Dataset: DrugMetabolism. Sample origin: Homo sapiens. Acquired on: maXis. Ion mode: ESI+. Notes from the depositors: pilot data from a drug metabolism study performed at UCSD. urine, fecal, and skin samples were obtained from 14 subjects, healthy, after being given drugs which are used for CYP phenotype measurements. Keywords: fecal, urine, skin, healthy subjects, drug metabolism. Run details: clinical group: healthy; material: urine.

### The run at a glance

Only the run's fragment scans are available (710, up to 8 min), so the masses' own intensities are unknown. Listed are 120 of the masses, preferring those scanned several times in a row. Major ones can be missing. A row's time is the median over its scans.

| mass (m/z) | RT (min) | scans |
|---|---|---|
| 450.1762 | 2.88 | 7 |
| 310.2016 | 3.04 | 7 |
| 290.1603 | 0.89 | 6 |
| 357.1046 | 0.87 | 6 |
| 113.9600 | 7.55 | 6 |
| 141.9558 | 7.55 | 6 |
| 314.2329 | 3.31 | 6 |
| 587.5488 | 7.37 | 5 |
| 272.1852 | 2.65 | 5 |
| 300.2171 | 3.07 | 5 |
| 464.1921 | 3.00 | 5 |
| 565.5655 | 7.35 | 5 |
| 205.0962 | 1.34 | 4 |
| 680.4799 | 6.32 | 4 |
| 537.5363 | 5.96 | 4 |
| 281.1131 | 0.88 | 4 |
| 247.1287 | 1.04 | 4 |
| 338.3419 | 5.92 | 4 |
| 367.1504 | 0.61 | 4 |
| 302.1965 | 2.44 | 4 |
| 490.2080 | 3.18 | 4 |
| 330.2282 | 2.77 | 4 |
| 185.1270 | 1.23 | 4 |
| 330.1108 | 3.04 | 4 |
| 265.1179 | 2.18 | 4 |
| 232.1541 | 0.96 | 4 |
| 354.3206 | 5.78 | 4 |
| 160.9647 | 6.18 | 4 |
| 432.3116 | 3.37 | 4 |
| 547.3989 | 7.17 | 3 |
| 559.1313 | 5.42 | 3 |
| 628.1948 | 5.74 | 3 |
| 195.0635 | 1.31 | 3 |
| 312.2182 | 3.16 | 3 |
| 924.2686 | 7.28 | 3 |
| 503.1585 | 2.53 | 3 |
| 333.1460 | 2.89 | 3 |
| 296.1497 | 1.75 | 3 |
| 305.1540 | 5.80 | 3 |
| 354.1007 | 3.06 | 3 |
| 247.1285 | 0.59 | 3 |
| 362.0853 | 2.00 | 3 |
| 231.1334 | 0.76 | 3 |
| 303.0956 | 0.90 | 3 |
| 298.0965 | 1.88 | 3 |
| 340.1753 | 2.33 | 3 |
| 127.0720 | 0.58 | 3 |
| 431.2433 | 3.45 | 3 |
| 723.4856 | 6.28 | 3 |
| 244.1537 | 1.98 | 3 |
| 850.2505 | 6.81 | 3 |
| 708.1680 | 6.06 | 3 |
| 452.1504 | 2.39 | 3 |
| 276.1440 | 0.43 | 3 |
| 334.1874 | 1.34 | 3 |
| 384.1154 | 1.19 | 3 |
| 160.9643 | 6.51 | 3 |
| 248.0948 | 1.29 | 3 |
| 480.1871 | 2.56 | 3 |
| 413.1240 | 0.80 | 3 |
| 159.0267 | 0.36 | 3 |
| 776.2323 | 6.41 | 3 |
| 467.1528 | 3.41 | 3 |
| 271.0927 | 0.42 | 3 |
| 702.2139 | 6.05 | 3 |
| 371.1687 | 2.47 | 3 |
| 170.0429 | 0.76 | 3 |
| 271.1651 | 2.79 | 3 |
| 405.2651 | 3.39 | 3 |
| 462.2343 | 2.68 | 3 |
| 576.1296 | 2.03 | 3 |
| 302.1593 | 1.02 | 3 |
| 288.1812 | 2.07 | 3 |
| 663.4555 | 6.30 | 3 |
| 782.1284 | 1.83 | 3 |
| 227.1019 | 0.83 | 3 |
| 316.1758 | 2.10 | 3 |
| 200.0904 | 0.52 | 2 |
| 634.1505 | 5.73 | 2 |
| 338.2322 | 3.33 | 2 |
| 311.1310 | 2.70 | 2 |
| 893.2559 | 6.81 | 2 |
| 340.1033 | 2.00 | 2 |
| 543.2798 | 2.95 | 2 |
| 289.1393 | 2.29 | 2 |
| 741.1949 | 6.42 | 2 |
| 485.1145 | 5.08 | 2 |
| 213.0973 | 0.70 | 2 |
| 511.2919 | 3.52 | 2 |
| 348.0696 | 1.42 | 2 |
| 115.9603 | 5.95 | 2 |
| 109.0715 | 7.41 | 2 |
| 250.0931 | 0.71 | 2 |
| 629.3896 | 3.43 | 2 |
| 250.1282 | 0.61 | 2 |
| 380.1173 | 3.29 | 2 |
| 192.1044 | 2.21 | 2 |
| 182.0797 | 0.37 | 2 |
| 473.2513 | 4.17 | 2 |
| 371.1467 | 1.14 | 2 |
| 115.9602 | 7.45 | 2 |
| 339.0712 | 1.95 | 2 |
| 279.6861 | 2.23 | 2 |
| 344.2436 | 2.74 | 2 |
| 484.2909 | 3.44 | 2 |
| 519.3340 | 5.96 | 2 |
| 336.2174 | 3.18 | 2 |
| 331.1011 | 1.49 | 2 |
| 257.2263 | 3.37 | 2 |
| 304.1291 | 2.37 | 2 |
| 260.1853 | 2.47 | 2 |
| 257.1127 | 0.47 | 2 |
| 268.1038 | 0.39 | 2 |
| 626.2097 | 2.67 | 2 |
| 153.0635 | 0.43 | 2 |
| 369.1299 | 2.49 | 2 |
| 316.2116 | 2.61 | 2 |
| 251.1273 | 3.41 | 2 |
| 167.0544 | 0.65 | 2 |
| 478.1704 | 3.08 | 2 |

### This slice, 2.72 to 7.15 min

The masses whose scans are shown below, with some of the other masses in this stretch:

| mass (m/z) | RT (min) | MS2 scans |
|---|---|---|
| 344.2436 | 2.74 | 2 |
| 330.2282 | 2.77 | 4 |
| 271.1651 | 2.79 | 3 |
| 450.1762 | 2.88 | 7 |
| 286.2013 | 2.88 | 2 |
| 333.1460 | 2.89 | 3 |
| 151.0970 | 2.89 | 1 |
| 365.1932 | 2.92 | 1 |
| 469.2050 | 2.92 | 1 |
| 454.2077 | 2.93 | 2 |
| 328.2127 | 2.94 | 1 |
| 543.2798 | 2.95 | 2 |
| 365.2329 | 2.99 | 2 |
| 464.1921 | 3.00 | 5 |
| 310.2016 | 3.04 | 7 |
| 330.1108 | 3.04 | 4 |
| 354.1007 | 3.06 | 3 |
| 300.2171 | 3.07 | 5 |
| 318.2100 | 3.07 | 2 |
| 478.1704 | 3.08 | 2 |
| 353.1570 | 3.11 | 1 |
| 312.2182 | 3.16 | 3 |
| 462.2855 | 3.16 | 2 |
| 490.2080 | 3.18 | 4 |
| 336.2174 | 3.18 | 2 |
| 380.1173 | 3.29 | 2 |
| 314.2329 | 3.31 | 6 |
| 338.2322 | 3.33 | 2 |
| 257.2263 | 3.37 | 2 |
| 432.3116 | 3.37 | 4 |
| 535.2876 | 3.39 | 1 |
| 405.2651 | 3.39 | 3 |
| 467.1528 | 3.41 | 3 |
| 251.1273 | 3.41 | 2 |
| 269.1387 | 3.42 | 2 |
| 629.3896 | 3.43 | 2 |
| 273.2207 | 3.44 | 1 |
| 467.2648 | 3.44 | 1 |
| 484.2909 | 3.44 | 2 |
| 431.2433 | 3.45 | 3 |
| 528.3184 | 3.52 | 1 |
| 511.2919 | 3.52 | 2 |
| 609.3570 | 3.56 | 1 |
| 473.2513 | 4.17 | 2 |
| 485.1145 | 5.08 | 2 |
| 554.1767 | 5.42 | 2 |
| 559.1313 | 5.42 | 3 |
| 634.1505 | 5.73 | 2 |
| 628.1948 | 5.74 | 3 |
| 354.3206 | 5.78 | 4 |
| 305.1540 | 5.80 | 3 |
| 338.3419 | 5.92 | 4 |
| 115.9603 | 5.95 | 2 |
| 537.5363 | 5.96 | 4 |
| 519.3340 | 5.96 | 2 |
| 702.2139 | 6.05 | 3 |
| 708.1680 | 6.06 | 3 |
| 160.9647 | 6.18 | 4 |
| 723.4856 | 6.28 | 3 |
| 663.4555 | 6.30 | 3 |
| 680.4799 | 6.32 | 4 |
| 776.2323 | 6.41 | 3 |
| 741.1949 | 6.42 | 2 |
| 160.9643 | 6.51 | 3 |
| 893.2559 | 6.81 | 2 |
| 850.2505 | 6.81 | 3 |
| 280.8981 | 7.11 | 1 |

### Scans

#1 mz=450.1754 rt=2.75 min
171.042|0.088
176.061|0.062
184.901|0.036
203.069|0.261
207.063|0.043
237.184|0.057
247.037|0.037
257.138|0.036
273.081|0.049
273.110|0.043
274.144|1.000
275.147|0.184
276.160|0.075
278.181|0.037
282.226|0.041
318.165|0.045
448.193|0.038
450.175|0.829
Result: Precursor loses C6H8O6 to 274.144. C22H28NO9+; most likely C22H27NO9 as [M+H]+. No structure assigned. This scan alone may not settle the call.
Possible structures for C22H27NO9 [M+H]+ (probability):
O=C(O)C1OC(Oc2cc(C=CC=CC(=O)N3CCCCC3)ccc2O)C(O)C(O)C1O (16%)
O=C(O)C1OC(Oc2ccc(C=CC=CC(=O)N3CCCCC3)cc2O)C(O)C(O)C1O (in silico) (5%)
other (79%)

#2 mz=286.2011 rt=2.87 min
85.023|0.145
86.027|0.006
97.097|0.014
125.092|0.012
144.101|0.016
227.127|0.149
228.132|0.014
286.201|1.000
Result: Fragments: 227.127 C12H19O4+, 144.101 C7H14NO2+. Ion formula C15H28NO4+; adduct and structure open.

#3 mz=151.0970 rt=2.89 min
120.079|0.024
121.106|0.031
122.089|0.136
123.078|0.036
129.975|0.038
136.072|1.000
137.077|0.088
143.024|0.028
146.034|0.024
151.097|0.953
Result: Best ion formula, uncertain: C7H11N4+.

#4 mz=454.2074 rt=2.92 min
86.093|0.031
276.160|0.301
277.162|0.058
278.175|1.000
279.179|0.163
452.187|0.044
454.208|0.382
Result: Precursor loses C6H8O6 to 278.175. C22H32NO9+; most likely C22H31NO9 as [M+H]+. No structure assigned. This scan alone may not settle the call.
Possible structures for C22H31NO9 [M+H]+ (probability):
O=C(O)C1OC(Oc2cc(CCCCC(=O)N3CCCCC3)ccc2O)C(O)C(O)C1O (in silico) (7%)
O=C(O)C1OC(Oc2ccc(CCCCC(=O)N3CCCCC3)cc2O)C(O)C(O)C1O (in silico) (7%)
other (86%)

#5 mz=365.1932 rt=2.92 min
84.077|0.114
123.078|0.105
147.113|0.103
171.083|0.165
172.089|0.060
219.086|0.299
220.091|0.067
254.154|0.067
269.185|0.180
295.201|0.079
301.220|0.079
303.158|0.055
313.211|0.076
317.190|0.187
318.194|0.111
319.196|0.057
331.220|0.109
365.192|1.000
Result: Best ion formula, uncertain: C20H29O6+. This spectrum alone may not be enough to confirm it.

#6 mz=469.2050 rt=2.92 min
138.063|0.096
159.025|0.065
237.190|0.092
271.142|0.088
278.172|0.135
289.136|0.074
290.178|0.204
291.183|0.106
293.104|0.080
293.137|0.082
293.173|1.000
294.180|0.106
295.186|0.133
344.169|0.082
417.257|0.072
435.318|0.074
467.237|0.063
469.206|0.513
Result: Precursor loses C6H8O6 to 293.173. Best ion formula, uncertain: C21H34NaO10+. This scan alone may not settle the call.

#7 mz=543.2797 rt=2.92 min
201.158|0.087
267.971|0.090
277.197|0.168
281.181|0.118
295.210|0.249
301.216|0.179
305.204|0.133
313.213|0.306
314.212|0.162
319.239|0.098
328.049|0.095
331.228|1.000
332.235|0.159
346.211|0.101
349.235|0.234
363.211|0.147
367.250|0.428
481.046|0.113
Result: Precursor loses C6H8O6 to 367.250, C6H12O6 to 363.211. Peaks explained: 367.250 C21H35O5+, 331.228 C21H31O3+, 313.213 C21H29O2+, 295.210 C14H31O6+. Best ion formula, uncertain: C27H43O11+.
Possible structures for C27H42O11 [M+H]+ (probability):
Cortolone-3-glucuronide, CC12CC(OC3OC(C(=O)O)C(O)C(O)C3O)CCC1CCC1C2C(=O)CC2(C)C1CCC2(O)C(O)CO (10%)
CC12CCC(OC3OC(C(=O)O)C(O)C(O)C3O)CC1CCC1C2C(=O)CC2(C)C1CCC2(O)C(O)CO (4%)
other (86%)

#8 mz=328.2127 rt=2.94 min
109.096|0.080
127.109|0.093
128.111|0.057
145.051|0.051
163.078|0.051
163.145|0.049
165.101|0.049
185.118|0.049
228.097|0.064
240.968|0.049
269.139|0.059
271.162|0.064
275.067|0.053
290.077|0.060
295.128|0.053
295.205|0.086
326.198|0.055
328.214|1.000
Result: Precursor loses C3H9N to 269.139. Best ion formula, uncertain: C17H30NO5+. This scan alone may not settle the call.

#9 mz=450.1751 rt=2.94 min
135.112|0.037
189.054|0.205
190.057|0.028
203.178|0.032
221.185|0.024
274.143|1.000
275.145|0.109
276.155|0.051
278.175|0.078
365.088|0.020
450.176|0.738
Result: Precursor loses C6H8O6 to 274.143. C22H28NO9+; most likely C22H27NO9 as [M+H]+. No structure assigned. Class: Organooxygen compounds. This scan alone may not settle the call.
Possible structures for C22H27NO9 [M+H]+ (probability):
O=C(O)C1OC(Oc2cc(C=CC=CC(=O)N3CCCCC3)ccc2O)C(O)C(O)C1O (16%)
O=C(O)C1OC(Oc2ccc(C=CC=CC(=O)N3CCCCC3)cc2O)C(O)C(O)C1O (in silico) (5%)
other (79%)

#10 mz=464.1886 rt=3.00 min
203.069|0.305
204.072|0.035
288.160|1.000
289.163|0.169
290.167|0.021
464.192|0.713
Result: Fragment formulas: 288.160 C17H22NO3+, 203.069 C12H11O3+. C23H30NO9+; most likely C23H29NO9 as [M+H]+. No structure assigned. Class: Organooxygen compounds.
Possible structures for C23H29NO9 [M+H]+ (probability):
COc1cc(C=CC=CC(=O)N2CCCCC2)ccc1OC1OC(C(=O)O)C(O)C(O)C1O (in silico) (20%)
other (80%)

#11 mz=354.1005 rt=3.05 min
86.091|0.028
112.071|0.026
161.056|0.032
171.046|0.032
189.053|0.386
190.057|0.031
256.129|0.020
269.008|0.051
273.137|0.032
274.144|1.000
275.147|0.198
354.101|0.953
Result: Assigned ions: 274.144 C16H20NO3+, 189.053 C11H9O3+. C16H20NO6S+; most likely C16H19NO6S as [M+H]+. No structure assigned.
Possible structures for C16H19NO6S [M+H]+ (probability):
O=C(C=CC=Cc1ccc(OS(=O)(=O)O)c(O)c1)N1CCCCC1 (in silico) (8%)
O=C(C=CC=Cc1ccc(O)c(OS(=O)(=O)O)c1)N1CCCCC1 (in silico) (7%)
other (85%)

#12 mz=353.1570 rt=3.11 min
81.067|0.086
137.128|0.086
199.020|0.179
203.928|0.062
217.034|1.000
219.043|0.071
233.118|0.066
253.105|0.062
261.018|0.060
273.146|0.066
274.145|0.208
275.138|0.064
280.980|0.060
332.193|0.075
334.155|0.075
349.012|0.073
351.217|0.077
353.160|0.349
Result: Fragment formulas: 273.146 C15H22NaO3+, 233.118 C14H17O3+, 217.034 C8H9O7+, 199.020 C6H8NaO6+. Best ion formula, uncertain: C16H26NaO7+.

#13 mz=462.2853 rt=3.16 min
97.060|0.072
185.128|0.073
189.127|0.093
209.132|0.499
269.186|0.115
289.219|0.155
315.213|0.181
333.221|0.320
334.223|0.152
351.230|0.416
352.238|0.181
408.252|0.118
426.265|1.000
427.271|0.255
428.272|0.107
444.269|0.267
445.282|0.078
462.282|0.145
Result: Peaks explained: 444.269 C26H38NO5+, 426.265 C26H36NO4+, 408.252 C26H34NO3+, 351.230 C24H31O2+, 333.221 C24H29O+, 209.132 C16H17+. Ion formula C26H40NO6+; adduct and structure open.

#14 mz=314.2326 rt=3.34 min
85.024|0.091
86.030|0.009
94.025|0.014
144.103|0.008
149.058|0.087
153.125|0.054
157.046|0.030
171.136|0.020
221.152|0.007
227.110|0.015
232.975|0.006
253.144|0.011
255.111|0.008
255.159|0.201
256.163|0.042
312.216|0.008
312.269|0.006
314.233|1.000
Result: Fragments: 255.159 C14H23O4+, 149.058 C9H9O2+. Ion formula C17H32NO4+; adduct and structure open. Class: Fatty Acyls.

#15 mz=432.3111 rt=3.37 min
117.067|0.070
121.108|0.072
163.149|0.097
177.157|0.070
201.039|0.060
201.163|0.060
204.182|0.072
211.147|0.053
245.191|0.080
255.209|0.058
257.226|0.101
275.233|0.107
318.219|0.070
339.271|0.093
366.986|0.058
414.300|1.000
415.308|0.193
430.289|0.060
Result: Fragments: 414.300 C26H40NO3+, 275.233 C19H31O+, 257.226 C19H29+. Ion formula C26H42NO4+; adduct and structure open.

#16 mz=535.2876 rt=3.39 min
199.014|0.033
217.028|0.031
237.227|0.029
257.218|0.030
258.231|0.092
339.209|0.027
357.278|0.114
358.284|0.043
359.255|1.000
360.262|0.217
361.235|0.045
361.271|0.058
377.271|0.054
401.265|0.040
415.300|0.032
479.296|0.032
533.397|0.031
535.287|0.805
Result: Best ion formula, uncertain: C27H44NaO9+.

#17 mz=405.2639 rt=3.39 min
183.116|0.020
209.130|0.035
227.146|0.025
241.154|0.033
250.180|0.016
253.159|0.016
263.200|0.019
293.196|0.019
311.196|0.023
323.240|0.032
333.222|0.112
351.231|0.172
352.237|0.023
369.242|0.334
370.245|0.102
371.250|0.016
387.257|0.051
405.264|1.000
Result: Assigned product ions: 369.242 C24H33O3+, 351.231 C24H31O2+, 333.222 C24H29O+, 311.196 C21H27O2+, 209.130 C16H17+, 183.116 C14H15+. Ion formula C24H37O5+; adduct and structure open.

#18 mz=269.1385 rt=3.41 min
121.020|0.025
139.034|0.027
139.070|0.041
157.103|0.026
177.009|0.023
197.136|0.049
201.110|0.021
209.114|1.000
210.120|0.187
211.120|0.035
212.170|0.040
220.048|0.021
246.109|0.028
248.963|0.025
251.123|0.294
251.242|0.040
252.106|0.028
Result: Ion formula C14H21O5+; adduct and structure open. Another ion of the same compound would help confirm this.

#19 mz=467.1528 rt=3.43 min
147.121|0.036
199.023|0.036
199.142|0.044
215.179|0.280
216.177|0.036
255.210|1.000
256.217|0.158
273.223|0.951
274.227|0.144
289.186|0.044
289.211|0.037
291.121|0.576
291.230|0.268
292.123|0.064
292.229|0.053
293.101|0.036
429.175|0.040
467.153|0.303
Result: Precursor loses C6H8O6 to 291.121. C20H28NaO11+; most likely C20H28O11 as [M+Na]+. No structure assigned. This scan alone may not settle the call.
Possible structures for C20H28O11 [M+Na]+ (probability):
CC12CCC(C(=O)OC3OC(C(=O)O)C(O)C(O)C3O)C(CCC(=O)O)C1CCC2=O (13%)
other (87%)

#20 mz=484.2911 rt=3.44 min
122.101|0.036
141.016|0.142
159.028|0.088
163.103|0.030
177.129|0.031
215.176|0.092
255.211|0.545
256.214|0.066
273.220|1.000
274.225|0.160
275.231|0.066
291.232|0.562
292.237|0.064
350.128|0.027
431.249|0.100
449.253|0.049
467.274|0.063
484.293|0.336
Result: Fragments: 291.232 C19H31O2+, 273.220 C19H29O+. [M+NH4]+ of C25H38O8; probably Androsterone glucuronide, CC12CCC3C(CCC4CC(OC5OC(C(=O)O)C(O)C(O)C5O)CCC43C)C1CCC2=O or a near isomer.

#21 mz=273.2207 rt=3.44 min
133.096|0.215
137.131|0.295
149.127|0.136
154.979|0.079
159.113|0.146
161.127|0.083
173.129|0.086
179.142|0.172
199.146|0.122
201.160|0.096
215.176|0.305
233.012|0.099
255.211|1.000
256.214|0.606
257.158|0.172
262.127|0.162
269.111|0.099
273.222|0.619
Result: Precursor loses H2O to 255.211. Fragments: 255.211 C19H27+, 179.142 C12H19O+, 137.131 C10H17+. Ion formula C19H29O+; adduct and structure open. Possibly formed in the source.

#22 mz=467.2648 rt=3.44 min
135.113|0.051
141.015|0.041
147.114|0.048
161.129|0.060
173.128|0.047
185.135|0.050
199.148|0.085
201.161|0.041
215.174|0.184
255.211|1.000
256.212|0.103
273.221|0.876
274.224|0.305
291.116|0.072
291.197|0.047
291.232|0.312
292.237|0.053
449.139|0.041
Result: Appears at about the same time as scan 20, and the two masses fit one molecule, C25H38O8, as [M+NH4]+ there and [M+H]+ here. Precursor loses C6H8O6 to 291.232. Assigned product ions: 273.221 C19H29O+, 255.211 C19H27+. [M+H]+ of C25H38O8; probably Androsterone glucuronide, CC12CCC3C(CCC4CC(OC5OC(C(=O)O)C(O)C(O)C5O)CCC43C)C1CCC2=O or a near isomer.

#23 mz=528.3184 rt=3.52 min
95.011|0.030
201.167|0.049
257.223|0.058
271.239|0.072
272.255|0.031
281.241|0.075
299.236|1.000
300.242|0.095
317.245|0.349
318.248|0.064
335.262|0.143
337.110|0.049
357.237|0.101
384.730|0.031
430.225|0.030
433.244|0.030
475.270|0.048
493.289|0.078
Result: Ion formula C27H46NO9+; adduct and structure open. Another ion of the same compound would help confirm this.

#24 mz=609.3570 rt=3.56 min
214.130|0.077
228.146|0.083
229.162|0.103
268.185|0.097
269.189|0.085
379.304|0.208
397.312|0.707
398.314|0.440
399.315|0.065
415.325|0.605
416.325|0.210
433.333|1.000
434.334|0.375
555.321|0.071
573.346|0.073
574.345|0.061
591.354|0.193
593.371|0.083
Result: C33H53O10+; most likely C33H52O10 as [M+H]+. No structure assigned. This scan alone may not settle the call.

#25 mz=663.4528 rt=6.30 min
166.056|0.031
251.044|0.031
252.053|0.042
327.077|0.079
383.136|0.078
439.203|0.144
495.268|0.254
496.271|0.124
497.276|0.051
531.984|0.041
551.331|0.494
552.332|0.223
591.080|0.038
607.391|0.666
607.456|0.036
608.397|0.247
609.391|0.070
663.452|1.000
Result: The precursor loses C4H8 (butene) to 607.391. Level 3: C42H63O4P | [M+H]+ | Tris(2,4-di-tert-butylphenyl)phosphate or isomer | CC(C)(C)c1ccc(OP(=O)(Oc2ccc(C(C)(C)C)cc2C(C)(C)C)Oc2ccc(C(C)(C)C)cc2C(C)(C)C)c(C(C)(C)C)c1

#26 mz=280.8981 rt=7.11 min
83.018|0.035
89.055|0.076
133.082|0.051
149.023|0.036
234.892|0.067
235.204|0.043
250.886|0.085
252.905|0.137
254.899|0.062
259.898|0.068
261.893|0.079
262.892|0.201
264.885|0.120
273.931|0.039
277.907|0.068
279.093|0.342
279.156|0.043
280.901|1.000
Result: Precursor loses CH2O to 250.886, CH2O2 to 234.892.

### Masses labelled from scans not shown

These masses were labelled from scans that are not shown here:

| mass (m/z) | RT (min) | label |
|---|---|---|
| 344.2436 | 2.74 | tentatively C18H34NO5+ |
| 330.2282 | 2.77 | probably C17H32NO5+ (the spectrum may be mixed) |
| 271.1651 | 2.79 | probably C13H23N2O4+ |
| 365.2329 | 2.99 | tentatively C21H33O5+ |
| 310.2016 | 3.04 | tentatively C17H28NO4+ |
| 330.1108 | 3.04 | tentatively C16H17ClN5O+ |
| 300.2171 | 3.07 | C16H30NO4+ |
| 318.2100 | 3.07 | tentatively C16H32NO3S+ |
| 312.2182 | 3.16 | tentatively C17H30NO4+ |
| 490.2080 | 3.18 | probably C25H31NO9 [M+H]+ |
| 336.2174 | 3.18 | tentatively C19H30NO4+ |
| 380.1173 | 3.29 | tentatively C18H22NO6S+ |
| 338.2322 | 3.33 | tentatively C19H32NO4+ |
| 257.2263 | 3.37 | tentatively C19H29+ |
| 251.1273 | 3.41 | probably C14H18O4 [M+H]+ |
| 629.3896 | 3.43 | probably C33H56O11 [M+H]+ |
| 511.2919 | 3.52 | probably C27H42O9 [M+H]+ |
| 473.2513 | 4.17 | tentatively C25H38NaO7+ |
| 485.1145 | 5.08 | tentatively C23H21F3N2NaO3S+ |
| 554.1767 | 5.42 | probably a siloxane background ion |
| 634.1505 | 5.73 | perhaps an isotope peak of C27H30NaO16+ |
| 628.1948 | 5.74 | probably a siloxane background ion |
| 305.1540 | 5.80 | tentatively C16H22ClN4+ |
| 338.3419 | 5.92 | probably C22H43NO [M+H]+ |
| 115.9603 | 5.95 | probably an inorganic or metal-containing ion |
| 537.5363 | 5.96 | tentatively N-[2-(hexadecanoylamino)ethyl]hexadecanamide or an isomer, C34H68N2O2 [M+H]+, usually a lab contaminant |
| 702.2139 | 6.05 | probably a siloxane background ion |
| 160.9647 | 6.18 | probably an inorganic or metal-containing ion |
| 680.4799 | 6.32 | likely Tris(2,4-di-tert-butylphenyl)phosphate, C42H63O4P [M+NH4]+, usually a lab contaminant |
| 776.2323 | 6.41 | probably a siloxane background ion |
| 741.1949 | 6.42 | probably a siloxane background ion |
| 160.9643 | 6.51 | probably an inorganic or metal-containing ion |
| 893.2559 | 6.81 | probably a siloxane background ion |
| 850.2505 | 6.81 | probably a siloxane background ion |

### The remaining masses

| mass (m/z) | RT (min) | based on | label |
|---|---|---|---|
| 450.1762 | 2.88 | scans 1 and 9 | probably C22H27NO9 [M+H]+ |
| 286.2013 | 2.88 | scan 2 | C15H28NO4+ |
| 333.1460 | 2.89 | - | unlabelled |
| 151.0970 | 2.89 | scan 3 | tentatively C7H11N4+ |
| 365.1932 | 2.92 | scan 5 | tentatively C20H29O6+ |
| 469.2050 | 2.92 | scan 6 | tentatively C21H34NaO10+ |
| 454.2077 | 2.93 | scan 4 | probably C22H31NO9 [M+H]+ |
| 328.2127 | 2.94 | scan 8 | tentatively C17H30NO5+ |
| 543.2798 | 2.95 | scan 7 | tentatively C27H43O11+ |
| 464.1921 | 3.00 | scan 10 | probably C23H29NO9 [M+H]+ |
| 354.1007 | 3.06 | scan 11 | probably C16H19NO6S [M+H]+ |
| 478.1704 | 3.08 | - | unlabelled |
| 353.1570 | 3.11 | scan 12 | tentatively C16H26NaO7+ |
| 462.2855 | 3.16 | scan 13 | C26H40NO6+ |
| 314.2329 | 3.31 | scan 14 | C17H32NO4+ |
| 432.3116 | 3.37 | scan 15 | C26H42NO4+ |
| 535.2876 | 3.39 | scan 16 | tentatively C27H44NaO9+ |
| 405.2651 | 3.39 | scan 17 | C24H37O5+ |
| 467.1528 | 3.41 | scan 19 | probably C20H28O11 [M+Na]+ |
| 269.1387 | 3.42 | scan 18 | probably C14H21O5+ |
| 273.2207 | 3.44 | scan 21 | probably C19H29O+ |
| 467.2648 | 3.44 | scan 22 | likely Androsterone glucuronide or an isomer, C25H38O8 [M+H]+ |
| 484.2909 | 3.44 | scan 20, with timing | probably [M+NH4]+ of the molecule that gives 467.2648 (likely Androsterone glucuronide or an isomer) |
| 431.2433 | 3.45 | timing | probably [M+H-2H2O]+ of the molecule that gives 467.2648 (likely Androsterone glucuronide or an isomer) |
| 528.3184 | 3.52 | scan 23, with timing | probably [M+NH4]+ of the molecule that gives 511.2919 (C27H42O9) |
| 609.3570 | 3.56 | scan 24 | probably C33H52O10 [M+H]+ |
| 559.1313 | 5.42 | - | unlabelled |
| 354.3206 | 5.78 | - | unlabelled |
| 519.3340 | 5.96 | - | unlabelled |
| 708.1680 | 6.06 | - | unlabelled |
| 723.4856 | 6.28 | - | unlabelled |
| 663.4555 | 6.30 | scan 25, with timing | probably [M+H]+ of the molecule that gives 680.4799 (likely Tris(2,4-di-tert-butylphenyl)phosphate), usually a lab contaminant |
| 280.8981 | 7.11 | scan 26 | unlabelled |

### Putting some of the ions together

- At 3.44 min, 3 masses probably come from one molecule, likely Androsterone glucuronide or an isomer (C25H38O8): 467.2648 [M+H]+, 484.2909 [M+NH4]+ and 431.2433 [M+H-2H2O]+.
- At 3.52 min, 2 masses probably come from one molecule, C27H42O9: 511.2919 [M+H]+ and 528.3184 [M+NH4]+.
- At 6.32 min, 2 masses probably come from one molecule, likely Tris(2,4-di-tert-butylphenyl)phosphate (C42H63O4P), usually a lab contaminant: 680.4799 [M+NH4]+ and 663.4555 [M+H]+.